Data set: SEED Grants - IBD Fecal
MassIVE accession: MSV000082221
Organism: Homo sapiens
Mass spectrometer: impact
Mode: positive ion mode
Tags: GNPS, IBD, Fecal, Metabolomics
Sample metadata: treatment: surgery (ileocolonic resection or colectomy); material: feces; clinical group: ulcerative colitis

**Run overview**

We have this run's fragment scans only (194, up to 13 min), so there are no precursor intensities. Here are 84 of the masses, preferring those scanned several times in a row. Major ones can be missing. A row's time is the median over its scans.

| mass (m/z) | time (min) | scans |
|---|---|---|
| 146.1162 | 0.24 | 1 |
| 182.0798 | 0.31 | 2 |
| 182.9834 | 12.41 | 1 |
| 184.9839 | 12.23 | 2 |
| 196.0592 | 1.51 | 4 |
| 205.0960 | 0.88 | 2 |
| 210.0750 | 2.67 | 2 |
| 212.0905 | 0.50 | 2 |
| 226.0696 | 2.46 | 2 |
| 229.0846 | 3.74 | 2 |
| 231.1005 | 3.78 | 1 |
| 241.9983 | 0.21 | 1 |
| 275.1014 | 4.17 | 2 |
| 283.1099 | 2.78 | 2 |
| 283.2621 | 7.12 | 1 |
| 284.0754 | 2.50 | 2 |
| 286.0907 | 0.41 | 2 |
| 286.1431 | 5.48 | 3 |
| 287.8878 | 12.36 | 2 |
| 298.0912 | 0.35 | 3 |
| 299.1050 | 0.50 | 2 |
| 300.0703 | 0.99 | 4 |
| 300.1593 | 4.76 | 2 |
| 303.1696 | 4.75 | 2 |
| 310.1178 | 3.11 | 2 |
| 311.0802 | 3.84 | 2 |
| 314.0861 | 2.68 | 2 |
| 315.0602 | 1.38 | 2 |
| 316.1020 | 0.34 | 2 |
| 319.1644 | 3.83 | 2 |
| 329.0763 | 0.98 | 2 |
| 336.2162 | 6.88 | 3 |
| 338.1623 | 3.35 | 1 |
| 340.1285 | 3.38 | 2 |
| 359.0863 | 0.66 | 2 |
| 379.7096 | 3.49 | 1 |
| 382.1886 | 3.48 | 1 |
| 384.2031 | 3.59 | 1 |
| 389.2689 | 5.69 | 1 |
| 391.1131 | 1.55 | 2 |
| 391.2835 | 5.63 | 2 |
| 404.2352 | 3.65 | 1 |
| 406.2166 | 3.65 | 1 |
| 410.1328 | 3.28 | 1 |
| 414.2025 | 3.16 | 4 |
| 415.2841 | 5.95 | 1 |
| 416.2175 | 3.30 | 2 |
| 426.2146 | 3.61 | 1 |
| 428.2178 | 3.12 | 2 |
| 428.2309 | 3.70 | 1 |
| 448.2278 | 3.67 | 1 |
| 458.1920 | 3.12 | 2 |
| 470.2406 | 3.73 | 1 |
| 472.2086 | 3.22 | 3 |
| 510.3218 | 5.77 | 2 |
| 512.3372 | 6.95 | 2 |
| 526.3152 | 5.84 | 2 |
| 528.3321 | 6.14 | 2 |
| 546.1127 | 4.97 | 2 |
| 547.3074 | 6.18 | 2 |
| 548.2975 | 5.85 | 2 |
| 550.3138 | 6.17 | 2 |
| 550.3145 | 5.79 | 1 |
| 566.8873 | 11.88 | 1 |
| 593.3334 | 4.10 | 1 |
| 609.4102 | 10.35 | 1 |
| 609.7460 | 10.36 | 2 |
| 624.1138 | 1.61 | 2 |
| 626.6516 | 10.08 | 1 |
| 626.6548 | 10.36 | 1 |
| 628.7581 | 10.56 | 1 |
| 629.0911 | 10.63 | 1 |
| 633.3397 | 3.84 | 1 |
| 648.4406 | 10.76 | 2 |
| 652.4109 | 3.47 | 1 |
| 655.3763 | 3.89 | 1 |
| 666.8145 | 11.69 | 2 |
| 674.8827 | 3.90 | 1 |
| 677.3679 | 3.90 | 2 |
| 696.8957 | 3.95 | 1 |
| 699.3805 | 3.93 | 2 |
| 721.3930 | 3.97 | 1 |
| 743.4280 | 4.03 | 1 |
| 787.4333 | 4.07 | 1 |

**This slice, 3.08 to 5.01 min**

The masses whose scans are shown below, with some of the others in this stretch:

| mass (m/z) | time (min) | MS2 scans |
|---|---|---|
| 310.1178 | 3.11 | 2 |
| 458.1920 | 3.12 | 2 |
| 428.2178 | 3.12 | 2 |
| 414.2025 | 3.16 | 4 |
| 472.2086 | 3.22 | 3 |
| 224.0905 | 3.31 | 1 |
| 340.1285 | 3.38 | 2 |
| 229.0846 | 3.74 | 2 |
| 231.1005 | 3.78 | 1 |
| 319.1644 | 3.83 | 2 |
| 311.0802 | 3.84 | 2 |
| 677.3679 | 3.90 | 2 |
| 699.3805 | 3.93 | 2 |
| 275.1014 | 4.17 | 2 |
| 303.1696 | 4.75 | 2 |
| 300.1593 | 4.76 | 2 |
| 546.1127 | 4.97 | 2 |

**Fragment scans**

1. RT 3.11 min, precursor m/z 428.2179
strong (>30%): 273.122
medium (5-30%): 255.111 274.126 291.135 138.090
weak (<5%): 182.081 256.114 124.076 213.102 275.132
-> Ion formula C23H30N3O5+; adduct and structure open. Confidence 0.97.
Fragment ions: 291.135: C20H19O2+ (C3H11N3O3 lost) | 273.122: C15H17N2O3+ (C8H13NO2 lost) | 255.111: C15H15N2O2+ (C8H15NO3 lost) | 182.081: C9H12NO3+ | 138.090: C8H12NO+

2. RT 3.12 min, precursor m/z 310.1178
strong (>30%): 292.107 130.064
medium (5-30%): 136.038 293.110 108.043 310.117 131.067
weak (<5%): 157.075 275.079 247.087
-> Ion C17H16N3O3+, likely [M+H]+ of C17H15N3O3; structure open. Confidence 0.78.
Fragment ions: 310.117: C17H16N3O3+ (precursor) | 292.107: C17H14N3O2+ (H2O lost) | 136.038: C7H6NO2+ (C10H10N2O lost) | 130.064: C9H8N+ (C8H8N2O3 lost) | 108.043: C6H6NO+

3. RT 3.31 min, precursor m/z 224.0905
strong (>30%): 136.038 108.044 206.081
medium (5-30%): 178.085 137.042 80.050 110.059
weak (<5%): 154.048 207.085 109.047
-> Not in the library, but it fragments like N-Acetyl Mesalazine (CC(=O)Nc1ccc(O)c(C(=O)O)c1) offset by +28.0313 = +C2H4. So [M+H]+ of C11H13NO4. The link is tentative.
Fragment ions: 206.081: C11H12NO3+ (H2O lost) | 178.085: C10H12NO2+ (CH2O2 lost) | 154.048: C7H8NO3+ (C4H6O lost) | 136.038: C7H6NO2+ (C4H8O2 lost) | 108.044: C6H6NO+ (C5H8O3 lost)

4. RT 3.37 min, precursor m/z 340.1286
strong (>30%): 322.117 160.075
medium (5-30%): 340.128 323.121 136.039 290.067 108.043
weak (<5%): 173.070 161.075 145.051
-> Ion C18H18N3O4+, likely [M+H]+ of C18H17N3O4; structure open. Confidence 0.72.
Fragment ions: 340.128: C18H18N3O4+ (precursor) | 322.117: C18H16N3O3+ (H2O lost) | 173.070: C10H9N2O+ (C8H9NO3 lost) | 160.075: C10H10NO+ (C8H8N2O3 lost) | 136.039: C7H6NO2+ | 108.043: C6H6NO+

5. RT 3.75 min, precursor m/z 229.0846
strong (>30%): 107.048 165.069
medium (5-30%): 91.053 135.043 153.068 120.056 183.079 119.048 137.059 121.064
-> Ion C14H13O3+, likely [M+H]+ of C14H12O3; structure open. Confidence 0.99.
Candidates for C14H12O3 [M+H]+, with the chance of each: 29% Resveratrol, Oc1ccc(C=Cc2cc(O)cc(O)c2)cc1 | 8% 3-[(E)-2-(3-hydroxyphenyl)ethenyl]benzene-1,2-diol, Oc1cccc(C=Cc2cccc(O)c2O)c1 | 7% 4-[(E)-2-(4-hydroxyphenyl)ethenyl]benzene-1,2-diol, Oc1ccc(C=Cc2ccc(O)c(O)c2)cc1 | 56% not listed
Fragment ions: 183.079: C13H11O+ (CH2O2 lost) | 165.069: C13H9+ (CH2O2 + H2O lost) | 153.068: C12H9+ (C2H4O3 lost) | 137.059: C8H9O2+ (C6H4O lost) | 135.043: C8H7O2+ (C6H6O lost) | 121.064: C8H9O+ (C6H4O2 lost) | 119.048: C8H7O+ (C6H6O2 lost) | 107.048: C7H7O+ (C7H6O2 lost) | 91.053: C7H7+ (C7H6O3 lost)

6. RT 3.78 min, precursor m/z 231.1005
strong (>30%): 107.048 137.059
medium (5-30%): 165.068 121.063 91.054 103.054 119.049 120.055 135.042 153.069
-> Tentative: Dihydroresveratrol (C14H14O3, [M+H]+), Oc1ccc(CCc2cc(O)cc(O)c2)cc1, or a close isomer.
Fragment ions: 137.059: C8H9O2+ (C6H6O lost) | 121.063: C8H9O+ (C6H6O2 lost) | 119.049: C8H7O+ (C6H8O2 lost) | 107.048: C7H7O+ (C7H8O2 lost) | 103.054: C8H7+ (C6H8O3 lost) | 91.054: C7H7+ (C7H8O3 lost)

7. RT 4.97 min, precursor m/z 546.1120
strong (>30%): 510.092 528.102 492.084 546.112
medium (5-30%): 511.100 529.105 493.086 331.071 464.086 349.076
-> Ion formula C27H20N3O10+; adduct and structure open. Confidence 0.93.
Fragment ions: 546.112: C27H20N3O10+ (precursor) | 528.102: C27H18N3O9+ (H2O lost) | 510.092: C27H16N3O8+ (2 H2O lost) | 464.086: C26H14N3O6+

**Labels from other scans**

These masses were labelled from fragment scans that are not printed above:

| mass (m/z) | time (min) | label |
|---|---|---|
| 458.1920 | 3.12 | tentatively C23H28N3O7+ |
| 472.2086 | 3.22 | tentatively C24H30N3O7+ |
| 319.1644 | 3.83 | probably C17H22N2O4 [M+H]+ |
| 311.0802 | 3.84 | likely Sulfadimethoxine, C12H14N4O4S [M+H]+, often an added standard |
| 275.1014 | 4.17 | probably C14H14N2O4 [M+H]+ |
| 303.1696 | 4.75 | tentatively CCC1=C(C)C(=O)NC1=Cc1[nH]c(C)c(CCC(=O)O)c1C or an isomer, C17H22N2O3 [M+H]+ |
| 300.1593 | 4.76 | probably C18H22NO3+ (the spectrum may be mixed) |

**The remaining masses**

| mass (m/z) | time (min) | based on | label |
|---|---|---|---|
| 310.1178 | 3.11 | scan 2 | probably C17H15N3O3 [M+H]+ |
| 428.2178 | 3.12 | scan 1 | C23H30N3O5+ |
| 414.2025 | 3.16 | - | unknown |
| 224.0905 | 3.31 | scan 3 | probably C11H13NO4 [M+H]+ |
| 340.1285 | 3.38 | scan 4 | probably C18H17N3O4 [M+H]+ |
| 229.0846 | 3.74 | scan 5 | probably C14H12O3 [M+H]+ |
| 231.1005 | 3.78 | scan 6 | tentatively Dihydroresveratrol or an isomer, C14H14O3 [M+H]+ |
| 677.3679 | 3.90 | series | probably an ethoxylated polymer, in a series 44.026 Da apart in neutral mass |
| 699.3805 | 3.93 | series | probably an ethoxylated polymer, in a series 44.026 Da apart in neutral mass |
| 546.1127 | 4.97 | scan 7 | C27H20N3O10+ |